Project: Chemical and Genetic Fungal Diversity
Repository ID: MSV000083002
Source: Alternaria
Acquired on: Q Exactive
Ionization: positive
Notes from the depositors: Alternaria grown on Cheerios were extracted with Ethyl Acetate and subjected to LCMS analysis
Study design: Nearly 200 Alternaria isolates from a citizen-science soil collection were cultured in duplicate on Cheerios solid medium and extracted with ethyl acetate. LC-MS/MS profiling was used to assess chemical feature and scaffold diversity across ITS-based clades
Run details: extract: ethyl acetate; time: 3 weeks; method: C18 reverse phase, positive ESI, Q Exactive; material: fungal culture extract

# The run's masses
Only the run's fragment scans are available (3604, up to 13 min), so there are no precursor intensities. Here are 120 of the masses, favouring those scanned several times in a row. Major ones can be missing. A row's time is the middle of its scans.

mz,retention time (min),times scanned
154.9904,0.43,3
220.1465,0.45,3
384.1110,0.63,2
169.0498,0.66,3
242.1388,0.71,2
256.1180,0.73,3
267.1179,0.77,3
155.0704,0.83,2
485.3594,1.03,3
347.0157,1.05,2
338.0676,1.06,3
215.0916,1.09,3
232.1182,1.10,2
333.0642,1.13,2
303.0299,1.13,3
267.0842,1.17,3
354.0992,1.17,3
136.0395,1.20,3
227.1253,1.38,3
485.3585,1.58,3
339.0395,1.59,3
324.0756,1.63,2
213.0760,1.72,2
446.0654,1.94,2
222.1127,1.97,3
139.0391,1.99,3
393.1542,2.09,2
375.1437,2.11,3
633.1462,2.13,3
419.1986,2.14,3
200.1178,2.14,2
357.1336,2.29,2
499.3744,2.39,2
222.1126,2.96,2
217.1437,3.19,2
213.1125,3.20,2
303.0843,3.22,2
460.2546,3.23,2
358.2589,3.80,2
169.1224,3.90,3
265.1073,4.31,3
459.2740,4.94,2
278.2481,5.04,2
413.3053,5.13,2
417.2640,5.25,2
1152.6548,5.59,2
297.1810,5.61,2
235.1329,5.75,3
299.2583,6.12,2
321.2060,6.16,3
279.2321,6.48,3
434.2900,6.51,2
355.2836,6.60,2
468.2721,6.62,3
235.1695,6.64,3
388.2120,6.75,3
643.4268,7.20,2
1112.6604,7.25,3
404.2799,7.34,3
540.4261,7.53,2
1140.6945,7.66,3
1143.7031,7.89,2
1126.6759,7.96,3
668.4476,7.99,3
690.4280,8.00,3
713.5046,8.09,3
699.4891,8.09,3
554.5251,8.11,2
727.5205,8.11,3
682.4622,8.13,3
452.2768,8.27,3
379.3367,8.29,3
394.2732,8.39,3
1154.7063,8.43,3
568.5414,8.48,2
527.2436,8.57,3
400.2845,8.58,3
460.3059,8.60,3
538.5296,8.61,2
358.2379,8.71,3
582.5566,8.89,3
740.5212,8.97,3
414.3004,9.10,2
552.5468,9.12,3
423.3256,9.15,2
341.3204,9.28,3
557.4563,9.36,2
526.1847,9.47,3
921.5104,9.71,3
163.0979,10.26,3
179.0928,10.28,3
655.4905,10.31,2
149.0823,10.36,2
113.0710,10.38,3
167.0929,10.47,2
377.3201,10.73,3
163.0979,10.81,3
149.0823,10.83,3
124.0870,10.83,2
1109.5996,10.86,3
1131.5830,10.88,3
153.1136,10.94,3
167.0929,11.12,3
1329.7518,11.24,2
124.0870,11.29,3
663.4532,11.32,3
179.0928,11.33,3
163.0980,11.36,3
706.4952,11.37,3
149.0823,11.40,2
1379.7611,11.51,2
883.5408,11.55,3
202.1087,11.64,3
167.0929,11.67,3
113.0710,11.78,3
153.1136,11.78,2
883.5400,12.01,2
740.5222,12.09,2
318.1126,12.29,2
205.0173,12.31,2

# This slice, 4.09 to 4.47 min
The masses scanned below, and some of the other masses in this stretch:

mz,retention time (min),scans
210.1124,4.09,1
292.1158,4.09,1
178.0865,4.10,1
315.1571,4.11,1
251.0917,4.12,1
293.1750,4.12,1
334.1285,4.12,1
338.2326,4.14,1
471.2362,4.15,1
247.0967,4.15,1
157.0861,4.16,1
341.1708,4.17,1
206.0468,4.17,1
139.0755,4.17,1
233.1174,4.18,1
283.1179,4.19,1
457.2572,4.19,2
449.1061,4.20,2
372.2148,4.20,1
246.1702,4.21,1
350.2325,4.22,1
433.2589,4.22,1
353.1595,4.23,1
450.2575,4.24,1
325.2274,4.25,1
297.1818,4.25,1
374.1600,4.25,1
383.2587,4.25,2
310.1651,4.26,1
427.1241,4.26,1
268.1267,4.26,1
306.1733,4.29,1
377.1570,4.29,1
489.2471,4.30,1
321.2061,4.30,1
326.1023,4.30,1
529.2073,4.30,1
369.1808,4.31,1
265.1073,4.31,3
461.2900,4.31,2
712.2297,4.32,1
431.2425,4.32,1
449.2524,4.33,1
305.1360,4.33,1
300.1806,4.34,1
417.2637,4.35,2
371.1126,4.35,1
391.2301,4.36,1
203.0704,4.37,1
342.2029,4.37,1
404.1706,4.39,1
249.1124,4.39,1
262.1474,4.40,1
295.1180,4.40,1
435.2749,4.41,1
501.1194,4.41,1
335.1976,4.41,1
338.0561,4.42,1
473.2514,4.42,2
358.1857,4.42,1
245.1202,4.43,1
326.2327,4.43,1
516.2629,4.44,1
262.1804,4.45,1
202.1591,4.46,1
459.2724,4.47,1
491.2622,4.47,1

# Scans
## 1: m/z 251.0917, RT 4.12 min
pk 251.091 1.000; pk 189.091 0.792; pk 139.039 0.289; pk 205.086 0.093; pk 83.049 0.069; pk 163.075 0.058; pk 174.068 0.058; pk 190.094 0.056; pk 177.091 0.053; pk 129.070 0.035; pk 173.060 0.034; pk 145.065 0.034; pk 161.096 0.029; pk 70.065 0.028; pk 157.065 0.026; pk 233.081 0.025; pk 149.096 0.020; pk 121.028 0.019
C13H15O5+; most likely C13H14O5 as [M+H]+. No structure assigned.
Peak formulas, by exact mass: 83.049 = C5H7O+; 129.070 = C10H9+; 139.039 = C7H7O3+; 145.065 = C10H9O+; 163.075 = C10H11O2+ (C3H4O3 lost); 173.060 = C11H9O2+ (C2H6O3 lost); 177.091 = C11H13O2+ (C2H2O3 lost); 189.091 = C12H13O2+ (CH2O3 lost); 205.086 = C12H13O3+ (CH2O2 lost); 251.091 = precursor

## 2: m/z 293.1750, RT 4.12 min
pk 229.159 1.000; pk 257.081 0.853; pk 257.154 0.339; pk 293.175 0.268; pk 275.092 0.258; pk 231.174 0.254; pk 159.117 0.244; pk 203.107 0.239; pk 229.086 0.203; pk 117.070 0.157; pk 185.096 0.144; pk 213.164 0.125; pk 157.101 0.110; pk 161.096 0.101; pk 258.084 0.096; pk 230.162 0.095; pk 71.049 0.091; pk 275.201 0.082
Ion formula C17H25O4+; adduct and structure open.
Peak formulas, by exact mass: 71.049 = C4H7O+; 117.070 = C9H9+; 157.101 = C12H13+; 159.117 = C12H15+; 161.096 = C11H13O+; 203.107 = C13H15O2+ (C4H10O2 lost); 213.164 = C16H21+ (CH4O4 lost); 229.159 = C16H21O+ (CH2O2 + H2O lost); 231.174 = C16H23O+ (CH2O3 lost); 257.154 = C17H21O2+ (2 H2O lost); 293.175 = precursor

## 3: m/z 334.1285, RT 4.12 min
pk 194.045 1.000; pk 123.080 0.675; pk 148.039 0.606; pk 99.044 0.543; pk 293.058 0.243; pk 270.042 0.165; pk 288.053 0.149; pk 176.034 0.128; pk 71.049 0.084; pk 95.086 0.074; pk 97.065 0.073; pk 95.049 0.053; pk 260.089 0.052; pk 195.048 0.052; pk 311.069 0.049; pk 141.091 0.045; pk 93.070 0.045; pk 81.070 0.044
Ion formula C17H20NO6+; adduct and structure open.
Peak formulas, by exact mass: 71.049 = C4H7O+; 81.070 = C6H9+; 93.070 = C7H9+; 95.049 = C6H7O+; 95.086 = C7H11+; 97.065 = C6H9O+; 99.044 = C5H7O2+; 123.080 = C8H11O+; 141.091 = C8H13O2+; 148.039 = C8H6NO2+; 176.034 = C9H6NO3+; 194.045 = C9H8NO4+

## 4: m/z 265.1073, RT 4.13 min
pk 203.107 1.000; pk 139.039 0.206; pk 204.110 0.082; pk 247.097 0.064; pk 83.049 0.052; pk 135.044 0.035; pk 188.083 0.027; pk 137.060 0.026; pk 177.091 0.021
Ion formula C14H17O5+; adduct and structure open.
Peak formulas, by exact mass: 83.049 = C5H7O+; 139.039 = C7H7O3+; 203.107 = C13H15O2+ (CH2O3 lost); 247.097 = C14H15O4+ (H2O lost)

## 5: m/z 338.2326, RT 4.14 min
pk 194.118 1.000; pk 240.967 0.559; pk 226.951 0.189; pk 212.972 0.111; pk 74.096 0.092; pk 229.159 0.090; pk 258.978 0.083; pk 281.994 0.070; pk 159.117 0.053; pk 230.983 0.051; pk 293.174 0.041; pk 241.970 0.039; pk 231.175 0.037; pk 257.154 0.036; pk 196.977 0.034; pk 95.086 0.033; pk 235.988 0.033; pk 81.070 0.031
Ion formula C19H32NO4+; adduct and structure open.
Peak formulas, by exact mass: 74.096 = C4H12N+; 159.117 = C12H15+; 194.118 = C11H16NO2+; 229.159 = C16H21O+; 293.174 = C17H25O4+ (C2H7N lost)

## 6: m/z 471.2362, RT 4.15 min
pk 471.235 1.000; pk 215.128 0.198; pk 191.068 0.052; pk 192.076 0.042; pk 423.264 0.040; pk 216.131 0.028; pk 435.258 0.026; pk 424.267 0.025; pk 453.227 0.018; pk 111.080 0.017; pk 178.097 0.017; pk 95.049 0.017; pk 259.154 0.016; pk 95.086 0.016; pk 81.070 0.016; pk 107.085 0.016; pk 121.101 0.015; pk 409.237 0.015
Ion formula probably C25H36NaO7+.
Peak formulas, by exact mass: 81.070 = C6H9+; 95.049 = C6H7O+; 95.086 = C7H11+; 107.085 = C8H11+; 111.080 = C7H11O+; 191.068 = C9H12NaO3+; 215.128 = C11H19O4+; 259.154 = C13H23O5+; 453.227 = C25H34NaO6+ (H2O lost); 471.235 = precursor

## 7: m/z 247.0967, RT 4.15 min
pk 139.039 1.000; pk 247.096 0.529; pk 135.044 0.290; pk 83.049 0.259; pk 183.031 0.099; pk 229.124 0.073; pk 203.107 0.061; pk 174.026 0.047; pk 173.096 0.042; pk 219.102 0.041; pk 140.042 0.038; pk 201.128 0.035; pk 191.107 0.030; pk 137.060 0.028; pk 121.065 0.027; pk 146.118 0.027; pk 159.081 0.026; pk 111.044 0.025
Ion formula C14H15O4+; adduct and structure open.
Peak formulas, by exact mass: 83.049 = C5H7O+; 135.044 = C8H7O2+; 139.039 = C7H7O3+; 173.096 = C12H13O+ (C2H2O3 lost); 203.107 = C13H15O2+ (CO2 lost); 219.102 = C13H15O3+ (CO lost); 247.096 = precursor
Structure candidates, most likely first: COc1cc(-c2c(C)cccc2O)oc(=O)c1C as [M+H]+ (in silico) 0.07; Infectopyrone, COc1cc(C(C)=CC(C)=CC(=O)O)oc(=O)c1C as [M+H-H2O]+ 0.06; COc1cc(=O)oc(C=CC=CC=CC=O)c1C as [M+H]+ (in silico) 0.03; other 0.84

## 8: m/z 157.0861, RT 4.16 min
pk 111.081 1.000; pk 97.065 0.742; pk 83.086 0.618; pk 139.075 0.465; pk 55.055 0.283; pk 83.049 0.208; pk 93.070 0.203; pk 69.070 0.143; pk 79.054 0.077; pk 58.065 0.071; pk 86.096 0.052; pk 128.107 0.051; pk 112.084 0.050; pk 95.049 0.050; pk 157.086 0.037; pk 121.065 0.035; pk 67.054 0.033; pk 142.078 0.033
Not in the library, but it fragments like Terrein (CCCC1CC(=O)C(=O)C1=O) offset by +2.0157 = +H2. Formula C8H12O3, [M+H]+. Suggests two more hydrogens (a reduced form). The scaffold is a hypothesis.
Peak formulas, by exact mass: 55.055 = C4H7+; 67.054 = C5H7+ (C3H6O3 lost); 69.070 = C5H9+ (C3H4O3 lost); 79.054 = C6H7+ (C2H6O3 lost); 83.049 = C5H7O+ (C3H6O2 lost); 83.086 = C6H11+ (C2H2O3 lost); 93.070 = C7H9+ (CH2O2 + H2O lost); 95.049 = C6H7O+ (C2H6O2 lost); 97.065 = C6H9O+ (C2H4O2 lost); 111.081 = C7H11O+ (CH2O2 lost); 121.065 = C8H9O+ (2 H2O lost); 139.075 = C8H11O2+ (H2O lost); 157.086 = precursor

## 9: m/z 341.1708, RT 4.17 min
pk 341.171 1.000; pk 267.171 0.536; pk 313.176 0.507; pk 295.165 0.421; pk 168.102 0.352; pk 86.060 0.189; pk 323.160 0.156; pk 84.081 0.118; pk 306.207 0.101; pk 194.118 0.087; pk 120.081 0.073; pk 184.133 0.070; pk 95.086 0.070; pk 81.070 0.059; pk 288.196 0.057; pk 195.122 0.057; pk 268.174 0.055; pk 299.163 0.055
Ion formula C16H25N2O6+; adduct and structure open.
Peak formulas, by exact mass: 81.070 = C6H9+; 84.081 = C5H10N+; 86.060 = C4H8NO+; 95.086 = C7H11+; 120.081 = C8H10N+; 168.102 = C9H14NO2+; 184.133 = C10H18NO2+; 194.118 = C11H16NO2+; 267.171 = C14H23N2O3+ (C2H2O3 lost); 295.165 = C15H23N2O4+ (CH2O2 lost); 313.176 = C15H25N2O5+ (CO lost); 323.160 = C16H23N2O5+ (H2O lost); 341.171 = precursor

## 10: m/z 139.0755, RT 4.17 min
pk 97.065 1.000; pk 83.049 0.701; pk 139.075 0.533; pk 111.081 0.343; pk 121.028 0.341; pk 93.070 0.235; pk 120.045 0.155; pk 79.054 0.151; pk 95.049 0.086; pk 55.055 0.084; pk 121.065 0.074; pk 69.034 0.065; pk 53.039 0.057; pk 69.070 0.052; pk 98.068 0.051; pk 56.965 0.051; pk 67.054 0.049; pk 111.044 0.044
Comes out with scan 8, and the two masses fit one molecule, C8H12O3, as [M+H]+ there and [M+H-H2O]+ here. So this ion is probably C8H11O2+.
Peak formulas, by exact mass: 53.039 = C4H5+ (C4H6O2 lost); 55.055 = C4H7+ (C4H4O2 lost); 67.054 = C5H7+ (C3H4O2 lost); 69.034 = C4H5O+ (C4H6O lost); 69.070 = C5H9+ (C3H2O2 lost); 79.054 = C6H7+ (C2H4O2 lost); 83.049 = C5H7O+ (C3H4O lost); 93.070 = C7H9+ (CH2O2 lost); 95.049 = C6H7O+ (C2H4O lost); 97.065 = C6H9O+ (C2H2O lost); 111.044 = C6H7O2+ (C2H4 lost); 111.081 = C7H11O+ (CO lost); 121.065 = C8H9O+ (H2O lost); 139.075 = precursor

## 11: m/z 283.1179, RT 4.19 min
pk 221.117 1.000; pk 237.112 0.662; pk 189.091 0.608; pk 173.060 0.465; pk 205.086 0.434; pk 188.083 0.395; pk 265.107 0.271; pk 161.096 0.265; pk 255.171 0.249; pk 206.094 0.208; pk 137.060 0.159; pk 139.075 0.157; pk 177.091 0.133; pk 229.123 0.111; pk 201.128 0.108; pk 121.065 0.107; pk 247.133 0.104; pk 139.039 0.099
C14H19O6+; most likely C14H18O6 as [M+H]+. No structure assigned.
Peak formulas, by exact mass: 121.065 = C8H9O+; 137.060 = C8H9O2+; 139.039 = C7H7O3+; 139.075 = C8H11O2+; 161.096 = C11H13O+; 173.060 = C11H9O2+; 177.091 = C11H13O2+; 188.083 = C12H12O2+•; 189.091 = C12H13O2+ (C2H6O4 lost); 205.086 = C12H13O3+ (C2H6O3 lost); 206.094 = C12H14O3+•; 221.117 = C13H17O3+ (CH2O3 lost); 237.112 = C13H17O4+ (CH2O2 lost); 265.107 = C14H17O5+ (H2O lost)

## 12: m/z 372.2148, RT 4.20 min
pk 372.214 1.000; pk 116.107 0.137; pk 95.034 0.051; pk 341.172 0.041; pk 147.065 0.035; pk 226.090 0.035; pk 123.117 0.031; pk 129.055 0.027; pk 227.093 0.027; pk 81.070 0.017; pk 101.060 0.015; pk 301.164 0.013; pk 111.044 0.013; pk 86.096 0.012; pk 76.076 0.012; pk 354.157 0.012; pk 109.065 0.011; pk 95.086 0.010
C20H31NNaO4+; most likely C20H31NO4 as [M+Na]+. No structure assigned.
Peak formulas, by exact mass: 76.076 = C3H10NO+; 81.070 = C6H9+; 86.096 = C5H12N+; 95.034 = C2H7O4+; 95.086 = C7H11+; 101.060 = C5H9O2+; 109.065 = C7H9O+; 111.044 = C6H7O2+; 116.107 = C6H14NO+; 123.117 = C9H15+; 129.055 = C6H9O3+; 147.065 = C6H11O4+; 227.093 = C12H14NNaO2+•; 341.172 = C19H26NaO4+ (CH5N lost); 372.214 = precursor

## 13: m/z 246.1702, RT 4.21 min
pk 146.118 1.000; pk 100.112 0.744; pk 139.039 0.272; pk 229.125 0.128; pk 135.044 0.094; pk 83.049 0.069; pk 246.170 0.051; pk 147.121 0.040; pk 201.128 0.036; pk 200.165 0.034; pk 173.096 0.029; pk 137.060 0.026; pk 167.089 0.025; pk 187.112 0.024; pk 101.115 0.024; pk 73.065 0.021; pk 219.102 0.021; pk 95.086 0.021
Ion formula C12H24NO4+; adduct and structure open. Class: Carboxylic acids and derivatives.
Peak formulas, by exact mass: 83.049 = C5H7O+; 100.112 = C6H14N+; 135.044 = C8H7O2+; 146.118 = C7H16NO2+; 246.170 = precursor

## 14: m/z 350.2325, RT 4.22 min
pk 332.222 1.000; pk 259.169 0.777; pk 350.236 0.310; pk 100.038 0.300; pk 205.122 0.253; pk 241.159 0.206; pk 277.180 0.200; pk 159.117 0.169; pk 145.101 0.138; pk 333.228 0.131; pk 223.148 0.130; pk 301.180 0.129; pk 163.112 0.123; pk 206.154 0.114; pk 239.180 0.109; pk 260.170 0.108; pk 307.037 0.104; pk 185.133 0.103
Elutes with scan 12, and together they fit one molecule, C20H31NO4, as [M+Na]+ there and [M+H]+ here. That would make the ion C20H32NO4+.
Peak formulas, by exact mass: 145.101 = C11H13+; 159.117 = C12H15+; 163.112 = C11H15O+; 185.133 = C14H17+; 205.122 = C13H17O2+; 206.154 = C13H20NO+; 223.148 = C17H19+; 239.180 = C18H23+; 241.159 = C17H21O+; 259.169 = C17H23O2+ (C3H9NO2 lost); 277.180 = C17H25O3+ (C3H7NO lost); 301.180 = C19H25O3+; 332.222 = C20H30NO3+ (H2O lost); 350.236 = precursor

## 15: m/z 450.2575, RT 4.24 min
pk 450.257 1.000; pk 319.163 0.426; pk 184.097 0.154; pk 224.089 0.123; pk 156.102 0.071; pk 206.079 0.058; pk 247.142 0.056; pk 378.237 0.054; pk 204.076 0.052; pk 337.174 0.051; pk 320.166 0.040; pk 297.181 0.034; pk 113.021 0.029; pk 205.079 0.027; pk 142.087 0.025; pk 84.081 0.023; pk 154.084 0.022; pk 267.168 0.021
Ion formula probably C21H37N3NaO6+.
Peak formulas, by exact mass: 84.081 = C5H10N+; 113.021 = C3H6NaO3+; 142.087 = C7H12NO2+; 154.084 = C6H13NNaO2+; 156.102 = C8H14NO2+; 184.097 = C9H14NO3+; 204.076 = C10H13NaO3+•; 205.079 = C5H14N2NaO5+; 206.079 = C9H13NNaO3+; 224.089 = C9H15NNaO4+; 247.142 = C12H20N2NaO2+; 267.168 = C12H24N2NaO3+; 297.181 = C15H25N2O4+; 319.163 = C15H24N2NaO4+; 337.174 = C15H26N2NaO5+; 378.237 = C18H33N3NaO4+ (C3H4O2 lost); 450.257 = precursor

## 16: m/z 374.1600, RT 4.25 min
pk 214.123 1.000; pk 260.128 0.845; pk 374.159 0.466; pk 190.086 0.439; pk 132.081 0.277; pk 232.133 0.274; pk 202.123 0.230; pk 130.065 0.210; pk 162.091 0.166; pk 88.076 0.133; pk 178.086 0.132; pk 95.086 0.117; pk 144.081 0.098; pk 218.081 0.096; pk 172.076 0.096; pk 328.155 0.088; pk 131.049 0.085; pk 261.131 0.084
C20H24NO6+; most likely C20H23NO6 as [M+H]+. No structure assigned.
Peak formulas, by exact mass: 88.076 = C4H10NO+; 95.086 = C7H11+; 130.065 = C9H8N+; 131.049 = C9H7O+; 132.081 = C9H10N+; 144.081 = C10H10N+; 162.091 = C10H12NO+; 172.076 = C11H10NO+; 178.086 = C10H12NO2+; 190.086 = C11H12NO2+; 202.123 = C13H16NO+; 214.123 = C14H16NO+; 218.081 = C12H12NO3+; 232.133 = C14H18NO2+; 260.128 = C15H18NO3+; 328.155 = C19H22NO4+ (CH2O2 lost); 374.159 = precursor

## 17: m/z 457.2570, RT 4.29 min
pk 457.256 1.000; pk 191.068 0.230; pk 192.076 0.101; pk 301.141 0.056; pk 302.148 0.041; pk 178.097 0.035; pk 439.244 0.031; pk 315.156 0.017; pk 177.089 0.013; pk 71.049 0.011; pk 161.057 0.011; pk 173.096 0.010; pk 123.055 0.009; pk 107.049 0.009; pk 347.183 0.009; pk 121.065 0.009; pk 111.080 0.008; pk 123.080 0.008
C25H38NaO6+; most likely C25H38O6 as [M+Na]+. No structure assigned.
Peak formulas, by exact mass: 71.049 = C4H7O+; 161.057 = C8H10NaO2+; 173.096 = C12H13O+; 177.089 = C9H14NaO2+; 191.068 = C9H12NaO3+; 301.141 = C16H22NaO4+; 302.148 = C16H23NaO4+•; 315.156 = C17H24NaO4+; 439.244 = C25H36NaO5+ (H2O lost); 457.256 = precursor

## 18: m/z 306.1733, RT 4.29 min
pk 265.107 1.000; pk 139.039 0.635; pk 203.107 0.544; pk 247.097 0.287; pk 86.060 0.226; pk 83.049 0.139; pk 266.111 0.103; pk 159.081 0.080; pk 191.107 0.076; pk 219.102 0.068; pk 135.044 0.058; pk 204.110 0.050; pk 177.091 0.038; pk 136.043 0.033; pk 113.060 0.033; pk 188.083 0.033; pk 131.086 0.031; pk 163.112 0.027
Low-mass fragments fit 86.060 C4H8NO+, 83.049 C5H7O+.

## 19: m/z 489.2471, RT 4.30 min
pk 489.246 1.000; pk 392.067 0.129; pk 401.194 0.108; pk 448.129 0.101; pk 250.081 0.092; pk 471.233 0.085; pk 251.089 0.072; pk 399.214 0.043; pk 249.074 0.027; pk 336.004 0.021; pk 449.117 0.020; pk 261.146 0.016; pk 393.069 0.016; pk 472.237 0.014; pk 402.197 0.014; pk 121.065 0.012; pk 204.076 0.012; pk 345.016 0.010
C25H38NaO8+; most likely C25H38O8 as [M+Na]+. No structure assigned.

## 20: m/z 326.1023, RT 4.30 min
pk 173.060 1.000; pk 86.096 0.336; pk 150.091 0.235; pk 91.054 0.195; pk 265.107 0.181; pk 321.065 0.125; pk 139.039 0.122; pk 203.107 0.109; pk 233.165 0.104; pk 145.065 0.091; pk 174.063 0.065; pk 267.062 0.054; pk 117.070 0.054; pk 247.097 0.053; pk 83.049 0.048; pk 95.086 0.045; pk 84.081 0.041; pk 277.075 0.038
Ion formula C18H16NO5+; adduct and structure open.
Peak formulas, by exact mass: 83.049 = C5H7O+; 91.054 = C7H7+; 117.070 = C9H9+; 139.039 = C7H7O3+; 145.065 = C10H9O+; 173.060 = C11H9O2+

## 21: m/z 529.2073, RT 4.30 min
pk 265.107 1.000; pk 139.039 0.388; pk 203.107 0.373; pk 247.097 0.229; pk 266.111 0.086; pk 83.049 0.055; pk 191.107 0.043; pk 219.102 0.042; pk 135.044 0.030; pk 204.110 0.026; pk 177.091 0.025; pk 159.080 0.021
Ion formula C28H33O10+; adduct and structure open.
Peak formulas, by exact mass: 83.049 = C5H7O+; 139.039 = C7H7O3+; 191.107 = C12H15O2+; 203.107 = C13H15O2+; 219.102 = C13H15O3+; 247.097 = C14H15O4+; 265.107 = C14H17O5+

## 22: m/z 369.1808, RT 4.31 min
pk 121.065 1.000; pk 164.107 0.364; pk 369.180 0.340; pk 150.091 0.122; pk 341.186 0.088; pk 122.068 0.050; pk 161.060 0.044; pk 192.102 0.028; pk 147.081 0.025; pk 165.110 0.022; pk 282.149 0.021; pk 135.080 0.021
C21H25N2O4+; most likely C21H24N2O4 as [M+H]+. No structure assigned. Class: Carboxylic acids and derivatives.
Peak formulas, by exact mass: 121.065 = C8H9O+; 150.091 = C9H12NO+; 161.060 = C10H9O2+; 164.107 = C10H14NO+; 341.186 = C20H25N2O3+ (CO lost); 369.180 = precursor
Structure candidates for C21H24N2O4 [M+H]+, most likely first: COc1ccc(CC2NC(=O)C(Cc3ccc(OC)cc3)N(C)C2=O)cc1 (in silico) 0.16; COc1ccc(CC2C(=O)N(C)C(Cc3ccc(O)cc3)C(=O)N2C)cc1 (in silico) 0.04; other 0.80

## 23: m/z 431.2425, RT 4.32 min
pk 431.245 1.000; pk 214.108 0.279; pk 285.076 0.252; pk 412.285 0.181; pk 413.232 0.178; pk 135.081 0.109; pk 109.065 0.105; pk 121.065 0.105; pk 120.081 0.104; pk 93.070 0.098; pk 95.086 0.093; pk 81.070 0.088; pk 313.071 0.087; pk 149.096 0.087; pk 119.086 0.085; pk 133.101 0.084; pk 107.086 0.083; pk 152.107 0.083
Neutral losses: H2O to 413.232. Low-mass fragments fit 152.107 C9H14NO+, 149.096 C10H13O+, 135.081 C9H11O+, 133.101 C10H13+, 121.065 C8H9O+, 120.081 C8H10N+, 119.086 C9H11+, 109.065 C7H9O+, 107.086 C8H11+, 95.086 C7H11+, 93.070 C7H9+, 81.070 C6H9+. Possible markers: 120.081 (phenylalanine immonium).

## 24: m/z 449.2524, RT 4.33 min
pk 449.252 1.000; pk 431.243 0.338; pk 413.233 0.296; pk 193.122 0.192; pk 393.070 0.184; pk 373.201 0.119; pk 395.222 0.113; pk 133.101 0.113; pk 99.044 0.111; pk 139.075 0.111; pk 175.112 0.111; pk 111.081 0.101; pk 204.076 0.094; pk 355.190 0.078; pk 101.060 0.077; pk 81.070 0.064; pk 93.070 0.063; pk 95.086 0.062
Neutral losses: 2 H2O to 413.233, 3 H2O to 395.222. Low-mass fragments fit 133.101 C10H13+, 111.081 C7H11O+, 101.060 C5H9O2+, 99.044 C5H7O2+, 95.086 C7H11+, 93.070 C7H9+, 81.070 C6H9+. Formula candidates: C24H34N4NaO3+ 0.09.

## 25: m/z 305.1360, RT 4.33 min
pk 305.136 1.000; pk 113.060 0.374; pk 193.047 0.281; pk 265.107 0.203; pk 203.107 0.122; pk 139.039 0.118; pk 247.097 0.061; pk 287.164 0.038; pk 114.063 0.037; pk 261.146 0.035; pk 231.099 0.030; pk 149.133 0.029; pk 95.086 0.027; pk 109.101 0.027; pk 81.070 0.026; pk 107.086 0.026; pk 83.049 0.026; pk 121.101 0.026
C15H22NaO5+; most likely C15H22O5 as [M+Na]+. No structure assigned.
Peak formulas, by exact mass: 81.070 = C6H9+; 83.049 = C5H7O+; 95.086 = C7H11+; 107.086 = C8H11+; 109.101 = C8H13+; 113.060 = C6H9O2+; 139.039 = C7H7O3+; 149.133 = C11H17+; 193.047 = C8H10NaO4+; 203.107 = C13H15O2+; 231.099 = C12H16NaO3+ (C3H6O2 lost); 261.146 = C14H22NaO3+ (CO2 lost); 305.136 = precursor

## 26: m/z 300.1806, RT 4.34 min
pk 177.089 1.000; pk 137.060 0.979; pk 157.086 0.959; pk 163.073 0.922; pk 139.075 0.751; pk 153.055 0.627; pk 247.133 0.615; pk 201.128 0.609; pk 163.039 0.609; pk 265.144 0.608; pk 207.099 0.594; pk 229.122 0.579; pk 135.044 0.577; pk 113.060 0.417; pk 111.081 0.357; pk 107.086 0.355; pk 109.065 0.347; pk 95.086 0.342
Appears at about the same time as scan 25, and the two masses fit one molecule, C15H22O5, as [M+Na]+ there and [M+NH4]+ here. The ion is then C15H26NO5+.
Peak formulas, by exact mass: 95.086 = C7H11+; 107.086 = C8H11+; 109.065 = C7H9O+; 111.081 = C7H11O+; 113.060 = C6H9O2+; 135.044 = C8H7O2+; 137.060 = C8H9O2+; 139.075 = C8H11O2+; 153.055 = C8H9O3+; 157.086 = C8H13O3+; 163.039 = C9H7O3+; 201.128 = C14H17O+; 229.122 = C15H17O2+; 247.133 = C15H19O3+ (2 H2O + NH3 lost); 265.144 = C15H21O4+ (H2O + NH3 lost)

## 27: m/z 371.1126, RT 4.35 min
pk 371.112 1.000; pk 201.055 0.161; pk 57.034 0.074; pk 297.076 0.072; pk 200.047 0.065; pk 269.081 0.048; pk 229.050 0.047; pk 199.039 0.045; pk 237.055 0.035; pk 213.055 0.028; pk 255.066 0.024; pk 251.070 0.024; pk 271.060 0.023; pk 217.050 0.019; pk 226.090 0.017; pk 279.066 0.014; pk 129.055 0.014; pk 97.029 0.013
Ion formula C20H19O7+; adduct and structure open.
Peak formulas, by exact mass: 57.034 = C3H5O+; 97.029 = C5H5O2+; 129.055 = C6H9O3+; 199.039 = C12H7O3+; 200.047 = C12H8O3+•; 201.055 = C12H9O3+; 213.055 = C13H9O3+; 217.050 = C12H9O4+; 229.050 = C13H9O4+; 237.055 = C15H9O3+; 251.070 = C16H11O3+; 255.066 = C15H11O4+; 269.081 = C16H13O4+; 271.060 = C15H11O5+; 279.066 = C17H11O4+ (C3H8O3 lost); 297.076 = C17H13O5+ (C3H6O2 lost); 371.112 = precursor

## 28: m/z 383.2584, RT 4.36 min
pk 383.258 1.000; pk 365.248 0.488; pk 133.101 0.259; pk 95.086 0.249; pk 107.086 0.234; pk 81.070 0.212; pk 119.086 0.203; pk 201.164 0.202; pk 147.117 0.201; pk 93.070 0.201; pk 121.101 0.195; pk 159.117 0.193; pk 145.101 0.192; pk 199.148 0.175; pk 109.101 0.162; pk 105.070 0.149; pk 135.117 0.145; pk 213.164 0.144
Ion formula probably C25H35O3+.
Peak formulas, by exact mass: 81.070 = C6H9+; 93.070 = C7H9+; 95.086 = C7H11+; 105.070 = C8H9+; 107.086 = C8H11+; 109.101 = C8H13+; 119.086 = C9H11+; 133.101 = C10H13+; 135.117 = C10H15+; 145.101 = C11H13+; 147.117 = C11H15+; 159.117 = C12H15+; 199.148 = C15H19+; 201.164 = C15H21+; 213.164 = C16H21+; 365.248 = C25H33O2+ (H2O lost); 383.258 = precursor

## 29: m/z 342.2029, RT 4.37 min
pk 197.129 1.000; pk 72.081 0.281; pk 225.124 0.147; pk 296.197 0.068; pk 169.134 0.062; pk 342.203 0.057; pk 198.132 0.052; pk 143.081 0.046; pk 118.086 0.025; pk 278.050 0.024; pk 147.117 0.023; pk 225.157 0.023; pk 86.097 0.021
C16H28N3O5+; most likely C16H27N3O5 as [M+H]+. No structure assigned. Class: Carboxylic acids and derivatives.
Peak formulas, by exact mass: 72.081 = C4H10N+; 143.081 = C6H11N2O2+; 169.134 = C9H17N2O+; 197.129 = C10H17N2O2+; 225.124 = C11H17N2O3+; 296.197 = C15H26N3O3+ (CH2O2 lost); 342.203 = precursor

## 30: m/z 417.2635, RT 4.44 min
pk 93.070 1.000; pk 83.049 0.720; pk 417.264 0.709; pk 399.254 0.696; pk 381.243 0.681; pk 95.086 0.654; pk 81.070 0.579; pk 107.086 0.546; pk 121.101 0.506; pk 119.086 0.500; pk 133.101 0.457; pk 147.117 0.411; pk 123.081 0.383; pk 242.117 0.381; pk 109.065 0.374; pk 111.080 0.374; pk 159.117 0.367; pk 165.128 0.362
Ion formula C25H37O5+; adduct and structure open.
Peak formulas, by exact mass: 81.070 = C6H9+; 83.049 = C5H7O+; 93.070 = C7H9+; 95.086 = C7H11+; 107.086 = C8H11+; 109.065 = C7H9O+; 111.080 = C7H11O+; 119.086 = C9H11+; 123.081 = C8H11O+; 133.101 = C10H13+; 147.117 = C11H15+; 159.117 = C12H15+; 165.128 = C11H17O+; 381.243 = C25H33O3+ (2 H2O lost); 399.254 = C25H35O4+ (H2O lost); 417.264 = precursor

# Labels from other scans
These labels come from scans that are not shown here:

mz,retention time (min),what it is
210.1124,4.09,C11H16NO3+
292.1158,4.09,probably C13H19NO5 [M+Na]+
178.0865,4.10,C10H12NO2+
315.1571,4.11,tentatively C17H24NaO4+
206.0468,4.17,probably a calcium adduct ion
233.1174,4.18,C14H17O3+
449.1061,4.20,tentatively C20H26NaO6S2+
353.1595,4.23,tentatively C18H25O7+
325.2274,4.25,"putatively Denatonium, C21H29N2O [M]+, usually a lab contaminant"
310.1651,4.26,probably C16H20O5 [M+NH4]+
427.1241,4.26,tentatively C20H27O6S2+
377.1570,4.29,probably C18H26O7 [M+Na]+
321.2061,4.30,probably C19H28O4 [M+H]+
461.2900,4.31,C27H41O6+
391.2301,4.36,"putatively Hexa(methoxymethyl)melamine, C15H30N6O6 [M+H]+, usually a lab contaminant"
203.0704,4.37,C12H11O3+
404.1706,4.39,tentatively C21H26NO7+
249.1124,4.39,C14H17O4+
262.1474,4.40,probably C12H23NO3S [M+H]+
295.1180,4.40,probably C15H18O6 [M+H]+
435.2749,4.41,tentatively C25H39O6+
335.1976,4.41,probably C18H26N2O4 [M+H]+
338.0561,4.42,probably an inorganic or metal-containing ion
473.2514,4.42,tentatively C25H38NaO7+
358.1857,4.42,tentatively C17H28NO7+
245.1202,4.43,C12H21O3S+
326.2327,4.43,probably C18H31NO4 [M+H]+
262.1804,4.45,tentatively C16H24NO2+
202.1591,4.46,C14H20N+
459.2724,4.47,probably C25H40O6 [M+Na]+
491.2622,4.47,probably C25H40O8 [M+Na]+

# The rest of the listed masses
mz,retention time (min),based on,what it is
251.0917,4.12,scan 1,probably C13H14O5 [M+H]+
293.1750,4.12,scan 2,C17H25O4+
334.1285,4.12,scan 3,C17H20NO6+
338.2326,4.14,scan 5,C19H32NO4+
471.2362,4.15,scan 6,tentatively C25H36NaO7+
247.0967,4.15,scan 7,C14H15O4+
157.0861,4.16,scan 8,probably C8H12O3 [M+H]+
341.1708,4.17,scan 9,C16H25N2O6+
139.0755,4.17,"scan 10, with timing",probably [M+H-H2O]+ of the molecule that gives 157.0861 (C8H12O3)
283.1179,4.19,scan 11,probably C14H18O6 [M+H]+
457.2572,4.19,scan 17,probably C25H38O6 [M+Na]+
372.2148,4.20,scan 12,probably C20H31NO4 [M+Na]+
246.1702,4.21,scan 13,C12H24NO4+
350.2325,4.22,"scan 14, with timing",probably [M+H]+ of the molecule that gives 372.2148 (C20H31NO4)
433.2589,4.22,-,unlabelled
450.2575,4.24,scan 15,tentatively C21H37N3NaO6+
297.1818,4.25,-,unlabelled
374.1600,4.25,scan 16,probably C20H23NO6 [M+H]+
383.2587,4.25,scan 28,tentatively C25H35O3+
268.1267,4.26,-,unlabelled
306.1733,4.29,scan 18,unlabelled
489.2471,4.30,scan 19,probably C25H38O8 [M+Na]+
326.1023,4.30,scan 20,C18H16NO5+
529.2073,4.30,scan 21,C28H33O10+
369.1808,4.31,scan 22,probably C21H24N2O4 [M+H]+
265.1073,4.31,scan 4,C14H17O5+
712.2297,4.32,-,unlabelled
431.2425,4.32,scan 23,unlabelled
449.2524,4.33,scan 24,unlabelled
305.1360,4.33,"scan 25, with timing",probably [M+Na]+ of the molecule that gives 300.1806 (C15H22O5)
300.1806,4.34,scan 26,probably C15H22O5 [M+NH4]+
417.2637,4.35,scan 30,C25H37O5+
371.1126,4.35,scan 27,C20H19O7+
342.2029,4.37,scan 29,probably C16H27N3O5 [M+H]+
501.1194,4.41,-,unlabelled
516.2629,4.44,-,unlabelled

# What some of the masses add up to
- At 4.16 min, 2 masses probably come from one molecule, C8H12O3: 157.0861 [M+H]+ and 139.0755 [M+H-H2O]+.
- At 4.20 min, 2 masses probably come from one molecule, C20H31NO4: 372.2148 [M+Na]+ and 350.2325 [M+H]+.
- At 4.34 min, 2 masses probably come from one molecule, C15H22O5: 300.1806 [M+NH4]+ and 305.1360 [M+Na]+.